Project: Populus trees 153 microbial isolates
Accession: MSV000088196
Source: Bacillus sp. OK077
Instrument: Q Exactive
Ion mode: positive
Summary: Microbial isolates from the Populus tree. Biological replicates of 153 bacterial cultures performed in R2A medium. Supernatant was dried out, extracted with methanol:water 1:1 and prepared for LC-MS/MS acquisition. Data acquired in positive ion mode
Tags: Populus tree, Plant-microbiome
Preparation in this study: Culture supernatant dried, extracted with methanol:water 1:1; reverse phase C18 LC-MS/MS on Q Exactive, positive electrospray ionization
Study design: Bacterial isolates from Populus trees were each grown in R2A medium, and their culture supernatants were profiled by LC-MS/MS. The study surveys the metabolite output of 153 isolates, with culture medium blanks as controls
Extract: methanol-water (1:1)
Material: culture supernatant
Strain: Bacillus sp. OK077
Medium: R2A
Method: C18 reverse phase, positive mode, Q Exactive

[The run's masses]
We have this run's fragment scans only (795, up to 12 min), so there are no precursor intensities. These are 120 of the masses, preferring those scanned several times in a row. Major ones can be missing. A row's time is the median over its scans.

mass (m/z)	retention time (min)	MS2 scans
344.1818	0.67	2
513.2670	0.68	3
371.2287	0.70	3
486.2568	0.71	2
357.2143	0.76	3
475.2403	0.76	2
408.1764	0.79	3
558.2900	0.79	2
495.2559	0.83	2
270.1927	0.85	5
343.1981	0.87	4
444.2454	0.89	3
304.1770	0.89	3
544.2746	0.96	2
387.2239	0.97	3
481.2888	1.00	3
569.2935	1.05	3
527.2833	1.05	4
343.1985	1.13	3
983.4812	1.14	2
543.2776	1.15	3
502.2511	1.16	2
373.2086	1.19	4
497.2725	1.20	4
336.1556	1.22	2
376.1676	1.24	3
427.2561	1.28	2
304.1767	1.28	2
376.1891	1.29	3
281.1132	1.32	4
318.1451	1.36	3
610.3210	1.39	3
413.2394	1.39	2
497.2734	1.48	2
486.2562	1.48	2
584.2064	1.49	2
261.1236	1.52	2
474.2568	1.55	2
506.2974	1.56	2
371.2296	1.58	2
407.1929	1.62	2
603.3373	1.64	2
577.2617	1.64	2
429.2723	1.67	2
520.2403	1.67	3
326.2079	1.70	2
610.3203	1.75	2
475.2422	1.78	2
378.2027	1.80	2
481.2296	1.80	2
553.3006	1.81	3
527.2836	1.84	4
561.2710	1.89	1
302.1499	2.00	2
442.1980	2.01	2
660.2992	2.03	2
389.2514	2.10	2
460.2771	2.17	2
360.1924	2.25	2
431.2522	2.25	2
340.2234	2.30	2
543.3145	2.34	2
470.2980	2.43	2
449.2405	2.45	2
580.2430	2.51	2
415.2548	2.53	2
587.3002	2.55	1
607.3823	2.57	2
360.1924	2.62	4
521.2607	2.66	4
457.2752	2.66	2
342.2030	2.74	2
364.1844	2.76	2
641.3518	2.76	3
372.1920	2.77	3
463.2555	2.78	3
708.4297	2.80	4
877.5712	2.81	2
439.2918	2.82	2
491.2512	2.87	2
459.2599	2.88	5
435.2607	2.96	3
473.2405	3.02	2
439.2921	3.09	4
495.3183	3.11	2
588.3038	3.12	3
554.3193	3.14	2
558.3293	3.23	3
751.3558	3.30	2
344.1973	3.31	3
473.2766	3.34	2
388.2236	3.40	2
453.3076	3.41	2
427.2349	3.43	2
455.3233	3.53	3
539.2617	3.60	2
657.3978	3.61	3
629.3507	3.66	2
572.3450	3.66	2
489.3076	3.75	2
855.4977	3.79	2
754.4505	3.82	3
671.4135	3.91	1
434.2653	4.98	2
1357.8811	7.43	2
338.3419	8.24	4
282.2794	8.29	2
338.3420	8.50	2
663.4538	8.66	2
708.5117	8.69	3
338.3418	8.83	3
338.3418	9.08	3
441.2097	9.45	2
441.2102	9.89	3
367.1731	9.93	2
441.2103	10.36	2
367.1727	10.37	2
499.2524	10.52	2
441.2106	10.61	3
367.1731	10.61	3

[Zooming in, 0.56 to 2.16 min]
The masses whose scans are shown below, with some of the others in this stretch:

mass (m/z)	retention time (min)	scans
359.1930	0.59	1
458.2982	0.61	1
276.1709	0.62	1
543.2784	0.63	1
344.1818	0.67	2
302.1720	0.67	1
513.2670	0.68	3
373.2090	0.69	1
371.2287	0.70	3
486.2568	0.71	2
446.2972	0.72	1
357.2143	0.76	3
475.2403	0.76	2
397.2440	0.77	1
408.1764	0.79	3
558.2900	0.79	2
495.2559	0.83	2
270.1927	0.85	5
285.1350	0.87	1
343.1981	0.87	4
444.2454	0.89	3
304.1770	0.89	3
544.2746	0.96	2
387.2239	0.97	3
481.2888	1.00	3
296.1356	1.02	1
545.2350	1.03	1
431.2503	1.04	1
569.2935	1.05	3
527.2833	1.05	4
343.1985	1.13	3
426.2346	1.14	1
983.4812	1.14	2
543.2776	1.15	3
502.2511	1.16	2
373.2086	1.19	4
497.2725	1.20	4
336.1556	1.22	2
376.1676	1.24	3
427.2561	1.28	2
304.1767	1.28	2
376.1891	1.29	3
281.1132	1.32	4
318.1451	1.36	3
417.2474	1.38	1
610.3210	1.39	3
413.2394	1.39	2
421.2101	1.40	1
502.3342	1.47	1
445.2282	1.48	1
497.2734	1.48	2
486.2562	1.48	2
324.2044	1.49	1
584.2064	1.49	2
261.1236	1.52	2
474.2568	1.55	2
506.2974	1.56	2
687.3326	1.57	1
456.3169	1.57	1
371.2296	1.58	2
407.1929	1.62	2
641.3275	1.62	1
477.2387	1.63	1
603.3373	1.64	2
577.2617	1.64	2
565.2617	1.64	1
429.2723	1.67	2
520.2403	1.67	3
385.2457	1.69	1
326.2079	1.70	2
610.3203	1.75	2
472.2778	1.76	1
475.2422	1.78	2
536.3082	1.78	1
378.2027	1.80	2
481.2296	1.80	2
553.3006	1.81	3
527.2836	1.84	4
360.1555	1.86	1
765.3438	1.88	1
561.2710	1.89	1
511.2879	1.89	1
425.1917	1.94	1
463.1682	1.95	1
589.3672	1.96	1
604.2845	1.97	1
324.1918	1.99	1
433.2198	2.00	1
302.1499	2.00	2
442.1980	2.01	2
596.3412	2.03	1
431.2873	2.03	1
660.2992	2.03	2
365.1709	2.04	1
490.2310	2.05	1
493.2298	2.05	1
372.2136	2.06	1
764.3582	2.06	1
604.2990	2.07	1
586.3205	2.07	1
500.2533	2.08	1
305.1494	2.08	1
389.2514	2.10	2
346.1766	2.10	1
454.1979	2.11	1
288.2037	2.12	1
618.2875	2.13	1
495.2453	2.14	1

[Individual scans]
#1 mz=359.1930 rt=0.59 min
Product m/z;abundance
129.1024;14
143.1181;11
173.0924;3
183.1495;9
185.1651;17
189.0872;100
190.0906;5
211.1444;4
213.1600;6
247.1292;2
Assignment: Ranked ion formulas (unconfirmed): C15H27N4O6+ 0.52. Top candidate: [M+H]+ of C15H26N4O6. Under C15H27N4O6+: peaks explained: 213.1600 C11H21N2O2+, 189.0872 C7H13N2O4+, 185.1651 C10H21N2O+, 183.1495 C10H19N2O+, 143.1181 C7H15N2O+.

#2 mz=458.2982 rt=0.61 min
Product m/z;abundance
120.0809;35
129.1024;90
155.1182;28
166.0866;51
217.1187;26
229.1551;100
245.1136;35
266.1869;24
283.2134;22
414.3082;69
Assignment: Best ion formula, uncertain: C21H40N5O6+. The call may need more than this one scan.
Annotated peaks: 414.3082 = C20H40N5O4+ (loss of CO2) | 283.2134 = C14H27N4O2+ | 266.1869 = C14H24N3O2+ | 245.1136 = C10H17N2O5+ | 229.1551 = C11H21N2O3+ | 217.1187 = C9H17N2O4+ | 166.0866 = C9H12NO2+ | 155.1182 = C8H15N2O+

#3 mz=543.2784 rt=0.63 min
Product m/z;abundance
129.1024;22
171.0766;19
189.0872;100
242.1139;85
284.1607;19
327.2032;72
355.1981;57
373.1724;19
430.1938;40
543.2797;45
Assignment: By mass alone: 171.0766 C7H11N2O3+.

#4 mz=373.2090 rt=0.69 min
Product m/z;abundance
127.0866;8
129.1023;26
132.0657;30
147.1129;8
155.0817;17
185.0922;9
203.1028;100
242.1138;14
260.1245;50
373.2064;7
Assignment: Ion C16H29N4O6+, likely [M+H]+ of C16H28N4O6; structure open.
Annotated peaks: 373.2064 = C16H29N4O6+ precursor | 260.1245 = C10H18N3O5+ | 242.1138 = C10H16N3O4+ | 203.1028 = C8H15N2O4+ | 185.0922 = C8H13N2O3+ | 155.0817 = C7H11N2O2+ | 147.1129 = C6H15N2O2+ | 132.0657 = C5H10NO3+ | 127.0866 = C6H11N2O+

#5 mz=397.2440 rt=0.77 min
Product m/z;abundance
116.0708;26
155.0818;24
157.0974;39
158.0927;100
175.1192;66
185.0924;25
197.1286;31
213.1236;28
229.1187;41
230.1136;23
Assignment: Ranked ion formulas (unconfirmed): C19H33N4O5+ 0.17. By mass alone: 158.0927 C6H12N3O2+, 157.0974 C7H13N2O2+, 155.0818 C7H11N2O2+, 116.0708 C5H10NO2+.

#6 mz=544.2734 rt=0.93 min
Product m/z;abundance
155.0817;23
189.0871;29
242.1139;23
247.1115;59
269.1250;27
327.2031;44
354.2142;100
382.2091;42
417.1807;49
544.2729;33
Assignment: Best ion formula, uncertain: C22H38N7O9+.
Annotated peaks: 544.2729 = C22H38N7O9+ precursor | 382.2091 = C17H28N5O5+ | 354.2142 = C16H28N5O4+ | 327.2031 = C15H27N4O4+ | 269.1250 = C11H17N4O4+ | 242.1139 = C10H16N3O4+ | 189.0871 = C7H13N2O4+ | 155.0817 = C7H11N2O2+

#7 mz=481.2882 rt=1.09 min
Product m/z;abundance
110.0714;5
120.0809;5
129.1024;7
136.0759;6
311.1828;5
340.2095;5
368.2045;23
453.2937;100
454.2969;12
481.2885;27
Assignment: Ranked ion formulas (unconfirmed): C23H42N2NaO7+ 0.16; C20H41N4O9+ 0.08. Losses from the precursor: CO to 453.2937. By mass alone: 136.0759 C8H10NO+.

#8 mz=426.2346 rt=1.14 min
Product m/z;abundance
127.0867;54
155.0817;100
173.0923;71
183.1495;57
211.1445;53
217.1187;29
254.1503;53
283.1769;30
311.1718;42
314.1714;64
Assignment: Tentatively CC(C)C(NC(=O)C1CCCN1C(=O)CN)C(=O)NCC(=O)N1CCCC1C(=O)O or a related isomer (C19H31N5O6, [M+H]+).
Annotated peaks: 314.1714 = C14H24N3O5+ | 311.1718 = C14H23N4O4+ | 283.1769 = C13H23N4O3+ | 254.1503 = C12H20N3O3+ | 217.1187 = C9H17N2O4+ | 211.1445 = C11H19N2O2+ | 183.1495 = C10H19N2O+ | 173.0923 = C7H13N2O3+ | 155.0817 = C7H11N2O2+ | 127.0867 = C6H11N2O+

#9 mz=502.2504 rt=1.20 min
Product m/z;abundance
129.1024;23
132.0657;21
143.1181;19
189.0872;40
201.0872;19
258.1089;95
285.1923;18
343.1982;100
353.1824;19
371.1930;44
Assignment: Ion C21H36N5O9+, likely [M+H]+ of C21H35N5O9; structure open.
Annotated peaks: 371.1930 = C16H27N4O6+ | 353.1824 = C16H25N4O5+ | 343.1982 = C15H27N4O5+ | 285.1923 = C13H25N4O3+ | 258.1089 = C10H16N3O5+ | 201.0872 = C8H13N2O4+ | 189.0872 = C7H13N2O4+ | 143.1181 = C7H15N2O+ | 132.0657 = C5H10NO3+

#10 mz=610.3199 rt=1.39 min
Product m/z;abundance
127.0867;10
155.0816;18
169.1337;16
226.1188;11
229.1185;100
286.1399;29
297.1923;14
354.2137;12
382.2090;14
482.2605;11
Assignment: Ion C27H44N7O9+, likely [M+H]+ of C27H43N7O9; structure open.
Annotated peaks: 482.2605 = C22H36N5O7+ | 286.1399 = C12H20N3O5+ | 229.1185 = C10H17N2O4+ | 226.1188 = C10H16N3O3+ | 169.1337 = C9H17N2O+ | 155.0816 = C7H11N2O2+ | 127.0867 = C6H11N2O+

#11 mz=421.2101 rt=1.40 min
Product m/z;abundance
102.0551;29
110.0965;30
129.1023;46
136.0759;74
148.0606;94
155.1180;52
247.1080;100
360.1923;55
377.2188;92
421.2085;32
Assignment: By mass alone: 155.1180 C8H15N2O+, 148.0606 C5H10NO4+, 136.0759 C8H10NO+, 110.0965 C7H12N+, 102.0551 C4H8NO2+. Possible markers: 136.0759 (tyrosine immonium).

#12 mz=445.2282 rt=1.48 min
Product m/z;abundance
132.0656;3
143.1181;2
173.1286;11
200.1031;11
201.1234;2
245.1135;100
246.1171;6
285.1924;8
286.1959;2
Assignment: Ion C19H33N4O8+, likely [M+H]+ of C19H32N4O8; structure open.
Annotated peaks: 285.1924 = C13H25N4O3+ | 245.1135 = C10H17N2O5+ | 200.1031 = C8H14N3O3+ | 173.1286 = C8H17N2O2+

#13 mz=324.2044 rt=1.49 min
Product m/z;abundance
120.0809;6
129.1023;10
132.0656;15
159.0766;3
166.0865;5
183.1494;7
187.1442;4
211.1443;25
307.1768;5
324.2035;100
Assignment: Ranked ion formulas (unconfirmed): C15H26N5O3+ 0.47. Losses from the precursor: NH3 to 307.1768. By mass alone: 159.0766 C6H11N2O3+, 132.0656 C5H10NO3+.

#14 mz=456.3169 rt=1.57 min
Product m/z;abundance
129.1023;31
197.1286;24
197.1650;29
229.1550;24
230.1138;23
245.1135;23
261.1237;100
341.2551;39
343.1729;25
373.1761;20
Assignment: No annotation.

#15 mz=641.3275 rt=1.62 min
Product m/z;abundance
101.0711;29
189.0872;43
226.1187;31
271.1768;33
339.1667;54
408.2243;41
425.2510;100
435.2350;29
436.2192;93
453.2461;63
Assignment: By mass alone: 101.0711 C4H9N2O+.

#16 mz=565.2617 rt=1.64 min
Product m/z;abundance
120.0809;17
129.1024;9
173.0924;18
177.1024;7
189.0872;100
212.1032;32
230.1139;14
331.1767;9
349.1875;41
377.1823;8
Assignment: Ion C23H38N6NaO9+, likely [M+Na]+ of C23H38N6O9; structure open. This ion alone may not settle the call.
Annotated peaks: 349.1875 = C17H25N4O4+ | 230.1139 = C9H16N3O4+ | 212.1032 = C9H14N3O3+ | 189.0872 = C7H13N2O4+ | 177.1024 = C10H13N2O+ | 173.0924 = C7H13N2O3+

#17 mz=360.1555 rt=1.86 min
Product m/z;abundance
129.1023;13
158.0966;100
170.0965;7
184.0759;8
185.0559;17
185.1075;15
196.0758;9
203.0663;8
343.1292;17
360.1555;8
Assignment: Ion C18H22N3O5+, likely [M+H]+ of C18H21N3O5; structure open.
Annotated peaks: 360.1555 = C18H22N3O5+ precursor | 343.1292 = C18H19N2O5+ (loss of NH3) | 203.0663 = C7H11N2O5+ | 196.0758 = C13H10NO+ | 185.1075 = C12H13N2+ | 185.0559 = C7H9N2O4+ | 184.0759 = C12H10NO+ | 170.0965 = C12H12N+ | 158.0966 = C11H12N+
Candidates for C18H21N3O5 [M+H]+, with the chance of each: CC1NC(C(=O)NC(CCC(=O)O)C(=O)O)Cc2c1[nH]c1ccccc21 (in silico) (0.14) | none of these (0.86)

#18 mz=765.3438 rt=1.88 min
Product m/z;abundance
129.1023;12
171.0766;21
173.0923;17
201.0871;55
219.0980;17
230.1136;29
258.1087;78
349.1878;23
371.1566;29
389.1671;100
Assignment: By mass alone: 173.0923 C7H13N2O3+, 171.0766 C7H11N2O3+.

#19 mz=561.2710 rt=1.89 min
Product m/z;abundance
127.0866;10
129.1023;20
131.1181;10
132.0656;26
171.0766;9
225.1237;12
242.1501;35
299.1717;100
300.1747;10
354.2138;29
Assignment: Ranked ion formulas (unconfirmed): C31H37N4O6+ 0.15. By mass alone: 171.0766 C7H11N2O3+, 132.0656 C5H10NO3+, 131.1181 C6H15N2O+, 127.0866 C6H11N2O+.

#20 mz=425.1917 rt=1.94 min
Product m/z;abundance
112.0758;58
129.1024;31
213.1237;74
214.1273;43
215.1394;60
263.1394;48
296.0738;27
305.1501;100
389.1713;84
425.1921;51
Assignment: Ion C20H29N2O8+, likely [M+H]+ of C20H28N2O8; structure open. Class: Carboxylic acids and derivatives.
Annotated peaks: 425.1921 = C20H29N2O8+ precursor | 389.1713 = C20H25N2O6+ (loss of 2 H2O) | 305.1501 = C16H21N2O4+ | 263.1394 = C14H19N2O3+ | 215.1394 = C10H19N2O3+ | 213.1237 = C10H17N2O3+ | 112.0758 = C6H10NO+

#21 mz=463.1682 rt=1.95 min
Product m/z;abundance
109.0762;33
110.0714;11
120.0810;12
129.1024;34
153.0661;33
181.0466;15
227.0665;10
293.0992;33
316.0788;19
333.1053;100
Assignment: Ranked ion formulas (unconfirmed): C18H31N4O6S2+ 0.42. By mass alone: 153.0661 C7H9N2O2+, 110.0714 C5H8N3+, 109.0762 C6H9N2+.

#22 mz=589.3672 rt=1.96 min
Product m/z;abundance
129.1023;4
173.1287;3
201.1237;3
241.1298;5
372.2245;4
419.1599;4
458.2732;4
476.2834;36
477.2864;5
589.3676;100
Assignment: Ion C25H49N8O8+, likely [M+H]+ of C25H48N8O8; structure open.
Annotated peaks: 589.3676 = C25H49N8O8+ precursor | 476.2834 = C19H38N7O7+ | 458.2732 = C19H36N7O6+ | 372.2245 = C16H30N5O5+ | 241.1298 = C10H17N4O3+ | 201.1237 = C9H17N2O3+ | 173.1287 = C8H17N2O2+

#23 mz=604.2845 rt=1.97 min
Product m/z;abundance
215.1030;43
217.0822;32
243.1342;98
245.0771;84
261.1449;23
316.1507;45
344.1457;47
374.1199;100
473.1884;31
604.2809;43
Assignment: Ion C25H42N5O12+, likely [M+H]+ of C25H41N5O12; structure open. Class: Carboxylic acids and derivatives.
Annotated peaks: 604.2809 = C25H42N5O12+ precursor | 473.1884 = C19H29N4O10+ | 374.1199 = C14H20N3O9+ | 344.1457 = C14H22N3O7+ | 316.1507 = C13H22N3O6+ | 261.1449 = C11H21N2O5+ | 245.0771 = C9H13N2O6+ | 243.1342 = C11H19N2O4+ | 217.0822 = C8H13N2O5+ | 215.1030 = C9H15N2O4+

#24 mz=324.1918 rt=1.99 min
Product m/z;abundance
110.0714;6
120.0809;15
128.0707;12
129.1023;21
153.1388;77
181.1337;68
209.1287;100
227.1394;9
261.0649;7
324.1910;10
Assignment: Ion C16H26N3O4+, likely [M+H]+ of C16H25N3O4; structure open. Class: Carboxylic acids and derivatives.
Annotated peaks: 324.1910 = C16H26N3O4+ precursor | 227.1394 = C11H19N2O3+ (loss of C5H7NO) | 209.1287 = C11H17N2O2+ | 181.1337 = C10H17N2O+ | 153.1388 = C9H17N2+ | 128.0707 = C6H10NO2+ | 110.0714 = C5H8N3+

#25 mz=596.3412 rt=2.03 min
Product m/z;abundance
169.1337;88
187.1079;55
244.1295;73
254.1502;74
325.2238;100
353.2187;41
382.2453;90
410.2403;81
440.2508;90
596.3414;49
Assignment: Ion C27H46N7O8+, likely [M+H]+ of C27H45N7O8; structure open. Class: Polypeptides.
Annotated peaks: 596.3414 = C27H46N7O8+ precursor | 440.2508 = C20H34N5O6+ | 410.2403 = C19H32N5O5+ | 325.2238 = C16H29N4O3+ | 254.1502 = C12H20N3O3+ | 244.1295 = C10H18N3O4+ | 187.1079 = C8H15N2O3+ | 169.1337 = C9H17N2O+
Candidates for C27H45N7O8 [M+H]+, with the chance of each: CC(NC(=O)C1CCCN1C(=O)CNC(=O)C(NC(=O)C1CCCN1C(=O)CNC(=O)C(N)C(C)C)C(C)C)C(=O)O (in silico) (0.13) | none of these (0.87)

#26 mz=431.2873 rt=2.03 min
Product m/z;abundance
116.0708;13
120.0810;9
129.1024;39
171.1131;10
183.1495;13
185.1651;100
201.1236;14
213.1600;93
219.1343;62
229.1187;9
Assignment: Best ion formula, uncertain: C20H39N4O6+.
Annotated peaks: 229.1187 = C10H17N2O4+ | 219.1343 = C9H19N2O4+ | 213.1600 = C11H21N2O2+ | 201.1236 = C9H17N2O3+ | 185.1651 = C10H21N2O+ | 183.1495 = C10H19N2O+ | 171.1131 = C8H15N2O2+ | 116.0708 = C5H10NO2+

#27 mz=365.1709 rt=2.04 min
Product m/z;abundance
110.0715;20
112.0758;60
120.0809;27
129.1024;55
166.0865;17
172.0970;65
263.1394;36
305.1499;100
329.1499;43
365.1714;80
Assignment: Ion formula C18H25N2O6+; adduct and structure open.
Annotated peaks: 365.1714 = C18H25N2O6+ precursor | 329.1499 = C18H21N2O4+ (loss of 2 H2O) | 305.1499 = C16H21N2O4+ (loss of C2H4O2) | 263.1394 = C14H19N2O3+ | 172.0970 = C8H14NO3+ | 166.0865 = C9H12NO2+ | 112.0758 = C6H10NO+

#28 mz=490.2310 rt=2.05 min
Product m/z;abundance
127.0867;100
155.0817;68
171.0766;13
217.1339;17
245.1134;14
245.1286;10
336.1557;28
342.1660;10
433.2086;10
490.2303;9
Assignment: Ion C23H32N5O7+, likely [M+H]+ of C23H31N5O7; structure open.
Annotated peaks: 490.2303 = C23H32N5O7+ precursor | 433.2086 = C21H29N4O6+ (loss of C2H3NO) | 342.1660 = C15H24N3O6+ | 336.1557 = C16H22N3O5+ | 245.1286 = C14H17N2O2+ | 245.1134 = C10H17N2O5+ | 217.1339 = C13H17N2O+ | 171.0766 = C7H11N2O3+ | 155.0817 = C7H11N2O2+ | 127.0867 = C6H11N2O+
Candidates for C23H31N5O7 [M+H]+, with the chance of each: NCC(=O)N1CCCC1C(=O)N1CC(O)CC1C(=O)NCC(=O)NC(Cc1ccccc1)C(=O)O (in silico) (0.19) | none of these (0.81)

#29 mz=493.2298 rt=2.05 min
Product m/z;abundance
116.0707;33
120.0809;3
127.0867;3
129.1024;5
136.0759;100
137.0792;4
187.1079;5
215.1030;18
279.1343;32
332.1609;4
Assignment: Ion C23H33N4O8+, likely [M+H]+ of C23H32N4O8; structure open.
Annotated peaks: 279.1343 = C14H19N2O4+ | 215.1030 = C9H15N2O4+ | 187.1079 = C8H15N2O3+ | 136.0759 = C8H10NO+ | 116.0707 = C5H10NO2+

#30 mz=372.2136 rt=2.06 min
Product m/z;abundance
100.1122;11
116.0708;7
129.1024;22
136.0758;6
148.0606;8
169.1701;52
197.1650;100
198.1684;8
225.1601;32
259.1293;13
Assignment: Ion C17H30N3O6+, likely [M+H]+ of C17H29N3O6; structure open.
Annotated peaks: 259.1293 = C11H19N2O5+ | 225.1601 = C12H21N2O2+ | 197.1650 = C11H21N2O+ | 169.1701 = C10H21N2+ | 148.0606 = C5H10NO4+ | 136.0758 = C8H10NO+ | 116.0708 = C5H10NO2+ | 100.1122 = C6H14N+

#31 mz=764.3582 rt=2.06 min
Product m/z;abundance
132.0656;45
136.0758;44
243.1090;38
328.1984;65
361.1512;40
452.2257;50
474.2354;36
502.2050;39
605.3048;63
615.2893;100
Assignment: By mass alone: 136.0758 C8H10NO+, 132.0656 C5H10NO3+. Possible markers: 136.0758 (tyrosine immonium).

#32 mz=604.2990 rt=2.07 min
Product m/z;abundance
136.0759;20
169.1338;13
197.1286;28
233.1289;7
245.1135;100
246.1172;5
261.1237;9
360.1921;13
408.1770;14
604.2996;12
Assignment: Ion C29H42N5O9+, likely [M+H]+ of C29H41N5O9; structure open. Class: Polypeptides.
Annotated peaks: 604.2996 = C29H42N5O9+ precursor | 408.1770 = C19H26N3O7+ | 360.1921 = C19H26N3O4+ | 261.1237 = C14H17N2O3+ | 245.1135 = C10H17N2O5+ | 233.1289 = C13H17N2O2+ | 197.1286 = C10H17N2O2+ | 169.1338 = C9H17N2O+ | 136.0759 = C8H10NO+
Candidates for C29H41N5O9 [M+H]+, with the chance of each: CC(C)C(N)C(=O)N1CCCC1C(=O)NC(Cc1ccc(O)cc1)C(=O)N1CCCC1C(=O)NC(CCC(=O)O)C(=O)O (in silico) (0.22) | none of these (0.78)

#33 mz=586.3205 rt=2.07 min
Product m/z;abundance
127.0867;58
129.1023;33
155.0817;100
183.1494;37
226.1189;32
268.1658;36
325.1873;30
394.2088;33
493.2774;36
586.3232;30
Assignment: Ion C25H44N7O9+, likely [M+H]+ of C25H43N7O9; structure open. A better scan would help confirm this.
Annotated peaks: 586.3232 = C25H44N7O9+ precursor | 493.2774 = C23H37N6O6+ (loss of C2H7NO3) | 268.1658 = C13H22N3O3+ | 226.1189 = C10H16N3O3+ | 183.1494 = C10H19N2O+ | 155.0817 = C7H11N2O2+ | 127.0867 = C6H11N2O+

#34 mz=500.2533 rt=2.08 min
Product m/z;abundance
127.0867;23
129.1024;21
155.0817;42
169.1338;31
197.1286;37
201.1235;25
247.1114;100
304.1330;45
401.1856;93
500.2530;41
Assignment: By mass alone: 169.1338 C9H17N2O+, 155.0817 C7H11N2O2+, 127.0867 C6H11N2O+.

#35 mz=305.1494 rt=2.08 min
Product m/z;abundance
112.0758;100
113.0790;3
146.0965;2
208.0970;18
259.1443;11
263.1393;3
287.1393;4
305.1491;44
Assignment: Ion formula C16H21N2O4+; adduct and structure open. Class: Carboxylic acids and derivatives.
Annotated peaks: 305.1491 = C16H21N2O4+ precursor | 287.1393 = C16H19N2O3+ (loss of H2O) | 259.1443 = C15H19N2O2+ (loss of CH2O2) | 208.0970 = C11H14NO3+ (loss of C5H7NO) | 112.0758 = C6H10NO+

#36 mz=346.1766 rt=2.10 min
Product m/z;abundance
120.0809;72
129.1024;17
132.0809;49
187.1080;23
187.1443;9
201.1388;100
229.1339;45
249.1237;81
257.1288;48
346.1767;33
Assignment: Best ion formula, uncertain: C18H24N3O4+. This ion alone may not settle the call.
Annotated peaks: 346.1767 = C18H24N3O4+ precursor | 257.1288 = C15H17N2O2+ (loss of C3H7NO2) | 249.1237 = C13H17N2O3+ (loss of C5H7NO) | 229.1339 = C14H17N2O+ | 201.1388 = C13H17N2+ | 187.1443 = C9H19N2O2+ | 187.1080 = C8H15N2O3+ | 132.0809 = C9H10N+

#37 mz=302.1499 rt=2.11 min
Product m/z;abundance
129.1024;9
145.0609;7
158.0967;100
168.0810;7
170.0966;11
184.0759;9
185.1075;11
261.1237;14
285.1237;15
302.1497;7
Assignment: Ion C16H20N3O3+, likely [M+H]+ of C16H19N3O3; structure open.
Annotated peaks: 302.1497 = C16H20N3O3+ precursor | 285.1237 = C16H17N2O3+ (loss of NH3) | 261.1237 = C14H17N2O3+ (loss of C2H3N) | 185.1075 = C12H13N2+ | 184.0759 = C12H10NO+ | 170.0966 = C12H12N+ | 168.0810 = C12H10N+ | 158.0967 = C11H12N+ | 145.0609 = C5H9N2O3+
Candidates for C16H19N3O3 [M+H]+, with the chance of each: CC(NC(=O)C1Cc2c([nH]c3ccccc23)C(C)N1)C(=O)O (in silico) (0.16) | none of these (0.84)

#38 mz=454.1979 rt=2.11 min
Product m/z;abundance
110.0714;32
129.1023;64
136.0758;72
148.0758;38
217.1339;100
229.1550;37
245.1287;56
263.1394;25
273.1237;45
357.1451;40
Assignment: Ion C24H28N3O6+, likely [M+H]+ of C24H27N3O6; structure open. Class: Carboxylic acids and derivatives.
Annotated peaks: 357.1451 = C19H21N2O5+ (loss of C5H7NO) | 273.1237 = C15H17N2O3+ | 263.1394 = C14H19N2O3+ | 245.1287 = C14H17N2O2+ | 229.1550 = C11H21N2O3+ | 217.1339 = C13H17N2O+ | 148.0758 = C9H10NO+ | 136.0758 = C8H10NO+ | 110.0714 = C5H8N3+

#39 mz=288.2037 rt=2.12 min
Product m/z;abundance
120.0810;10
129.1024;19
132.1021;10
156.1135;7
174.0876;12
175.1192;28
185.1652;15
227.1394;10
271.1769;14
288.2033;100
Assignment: Ion C12H26N5O3+, likely [M+H]+ of C12H25N5O3; structure open. Class: Carboxylic acids and derivatives.
Annotated peaks: 288.2033 = C12H26N5O3+ precursor | 271.1769 = C12H23N4O3+ (loss of NH3) | 227.1394 = C11H19N2O3+ (loss of CH7N3) | 185.1652 = C10H21N2O+ | 175.1192 = C6H15N4O2+ | 174.0876 = C6H12N3O3+ | 156.1135 = C7H14N3O+ | 132.1021 = C6H14NO2+

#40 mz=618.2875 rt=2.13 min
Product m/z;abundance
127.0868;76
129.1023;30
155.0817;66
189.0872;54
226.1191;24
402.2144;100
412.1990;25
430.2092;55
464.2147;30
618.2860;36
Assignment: Best ion formula, uncertain: C28H40N7O9+. This ion alone may not settle the call.
Annotated peaks: 618.2860 = C28H40N7O9+ precursor | 464.2147 = C21H30N5O7+ | 412.1990 = C21H26N5O4+ | 402.2144 = C20H28N5O4+ | 226.1191 = C10H16N3O3+ | 189.0872 = C7H13N2O4+ | 155.0817 = C7H11N2O2+ | 127.0868 = C6H11N2O+

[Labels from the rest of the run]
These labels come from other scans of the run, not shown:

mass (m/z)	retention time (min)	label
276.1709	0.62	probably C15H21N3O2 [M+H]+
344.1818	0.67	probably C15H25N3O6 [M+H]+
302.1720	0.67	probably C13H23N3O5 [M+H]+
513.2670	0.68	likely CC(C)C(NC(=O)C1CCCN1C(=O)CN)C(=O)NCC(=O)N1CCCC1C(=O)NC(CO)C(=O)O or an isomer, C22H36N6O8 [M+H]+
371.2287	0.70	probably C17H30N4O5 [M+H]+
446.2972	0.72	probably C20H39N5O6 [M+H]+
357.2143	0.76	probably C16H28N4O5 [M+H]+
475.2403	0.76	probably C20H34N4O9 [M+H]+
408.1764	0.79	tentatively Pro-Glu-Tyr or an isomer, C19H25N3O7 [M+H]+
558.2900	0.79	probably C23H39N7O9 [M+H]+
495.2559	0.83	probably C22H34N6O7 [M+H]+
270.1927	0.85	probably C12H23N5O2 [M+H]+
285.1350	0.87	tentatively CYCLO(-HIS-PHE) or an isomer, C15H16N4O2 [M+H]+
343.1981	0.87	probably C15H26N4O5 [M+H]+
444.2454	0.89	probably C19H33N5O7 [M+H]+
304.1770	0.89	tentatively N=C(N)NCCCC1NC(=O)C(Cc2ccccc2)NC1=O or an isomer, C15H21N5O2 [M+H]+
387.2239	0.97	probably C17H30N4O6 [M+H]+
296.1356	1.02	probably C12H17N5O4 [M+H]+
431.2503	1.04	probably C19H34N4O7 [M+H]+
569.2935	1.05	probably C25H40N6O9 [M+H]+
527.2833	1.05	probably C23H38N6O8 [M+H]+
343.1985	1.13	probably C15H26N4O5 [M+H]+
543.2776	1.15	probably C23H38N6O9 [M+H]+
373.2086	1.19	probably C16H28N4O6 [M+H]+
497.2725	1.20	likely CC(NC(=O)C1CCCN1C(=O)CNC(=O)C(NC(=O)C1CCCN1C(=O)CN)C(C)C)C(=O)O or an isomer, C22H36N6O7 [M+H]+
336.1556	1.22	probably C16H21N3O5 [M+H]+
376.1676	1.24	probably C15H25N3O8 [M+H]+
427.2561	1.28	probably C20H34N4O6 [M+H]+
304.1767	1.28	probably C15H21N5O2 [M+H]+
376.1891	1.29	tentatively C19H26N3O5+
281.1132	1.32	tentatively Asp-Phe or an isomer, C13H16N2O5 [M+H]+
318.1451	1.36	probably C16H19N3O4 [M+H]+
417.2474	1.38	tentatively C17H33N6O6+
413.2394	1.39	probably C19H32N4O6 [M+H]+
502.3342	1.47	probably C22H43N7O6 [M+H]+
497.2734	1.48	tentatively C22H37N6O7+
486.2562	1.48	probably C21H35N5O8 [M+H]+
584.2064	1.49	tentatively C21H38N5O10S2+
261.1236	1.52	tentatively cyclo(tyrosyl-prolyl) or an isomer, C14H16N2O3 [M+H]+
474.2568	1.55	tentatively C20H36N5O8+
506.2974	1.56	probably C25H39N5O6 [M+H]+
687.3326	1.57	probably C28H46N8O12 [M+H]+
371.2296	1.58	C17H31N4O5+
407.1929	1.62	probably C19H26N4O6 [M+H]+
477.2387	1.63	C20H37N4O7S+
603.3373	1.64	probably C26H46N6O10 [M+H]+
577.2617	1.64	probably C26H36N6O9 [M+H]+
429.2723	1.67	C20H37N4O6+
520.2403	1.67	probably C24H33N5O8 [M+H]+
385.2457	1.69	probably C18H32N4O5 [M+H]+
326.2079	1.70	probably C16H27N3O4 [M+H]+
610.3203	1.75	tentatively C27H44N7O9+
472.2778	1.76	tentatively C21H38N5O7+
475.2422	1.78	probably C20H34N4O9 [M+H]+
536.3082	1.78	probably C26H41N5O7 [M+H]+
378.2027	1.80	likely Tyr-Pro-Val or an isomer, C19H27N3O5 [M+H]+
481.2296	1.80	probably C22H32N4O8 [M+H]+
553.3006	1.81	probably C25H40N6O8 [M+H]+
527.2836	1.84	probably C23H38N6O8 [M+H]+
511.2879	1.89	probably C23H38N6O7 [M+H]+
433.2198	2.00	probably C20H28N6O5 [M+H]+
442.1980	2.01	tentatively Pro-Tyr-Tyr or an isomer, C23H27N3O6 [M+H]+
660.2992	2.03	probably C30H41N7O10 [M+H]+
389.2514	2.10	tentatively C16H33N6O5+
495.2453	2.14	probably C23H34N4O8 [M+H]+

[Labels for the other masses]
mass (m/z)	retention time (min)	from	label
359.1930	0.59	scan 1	unlabelled
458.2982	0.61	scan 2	tentatively C21H40N5O6+
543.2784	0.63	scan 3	unlabelled
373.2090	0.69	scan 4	probably C16H28N4O6 [M+H]+
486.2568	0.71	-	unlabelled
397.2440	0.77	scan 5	unlabelled
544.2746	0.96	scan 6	tentatively C22H38N7O9+
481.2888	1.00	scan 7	unlabelled
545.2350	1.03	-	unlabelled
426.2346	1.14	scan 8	tentatively CC(C)C(NC(=O)C1CCCN1C(=O)CN)C(=O)NCC(=O)N1CCCC1C(=O)O or an isomer, C19H31N5O6 [M+H]+
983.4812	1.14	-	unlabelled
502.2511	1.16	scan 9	probably C21H35N5O9 [M+H]+
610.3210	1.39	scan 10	probably C27H43N7O9 [M+H]+
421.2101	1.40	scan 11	unlabelled
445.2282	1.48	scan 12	probably C19H32N4O8 [M+H]+
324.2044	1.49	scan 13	unlabelled
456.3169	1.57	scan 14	unlabelled
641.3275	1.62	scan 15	unlabelled
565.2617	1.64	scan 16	probably C23H38N6O9 [M+Na]+
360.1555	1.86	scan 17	probably C18H21N3O5 [M+H]+
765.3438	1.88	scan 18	unlabelled
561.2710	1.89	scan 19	unlabelled
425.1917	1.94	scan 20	probably C20H28N2O8 [M+H]+
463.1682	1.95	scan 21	unlabelled
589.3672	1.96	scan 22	probably C25H48N8O8 [M+H]+
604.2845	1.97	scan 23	probably C25H41N5O12 [M+H]+
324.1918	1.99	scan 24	probably C16H25N3O4 [M+H]+
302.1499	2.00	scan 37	probably C16H19N3O3 [M+H]+
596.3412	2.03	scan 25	probably C27H45N7O8 [M+H]+
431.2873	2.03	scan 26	tentatively C20H39N4O6+
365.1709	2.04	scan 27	C18H25N2O6+
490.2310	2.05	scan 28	probably C23H31N5O7 [M+H]+
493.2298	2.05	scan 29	probably C23H32N4O8 [M+H]+
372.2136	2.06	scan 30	probably C17H29N3O6 [M+H]+
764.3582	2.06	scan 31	unlabelled
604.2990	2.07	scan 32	probably C29H41N5O9 [M+H]+
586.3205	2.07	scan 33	probably C25H43N7O9 [M+H]+
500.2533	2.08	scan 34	unlabelled
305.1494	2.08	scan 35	C16H21N2O4+
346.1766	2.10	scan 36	tentatively C18H24N3O4+
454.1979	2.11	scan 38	probably C24H27N3O6 [M+H]+
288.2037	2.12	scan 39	probably C12H25N5O3 [M+H]+
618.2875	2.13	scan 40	tentatively C28H40N7O9+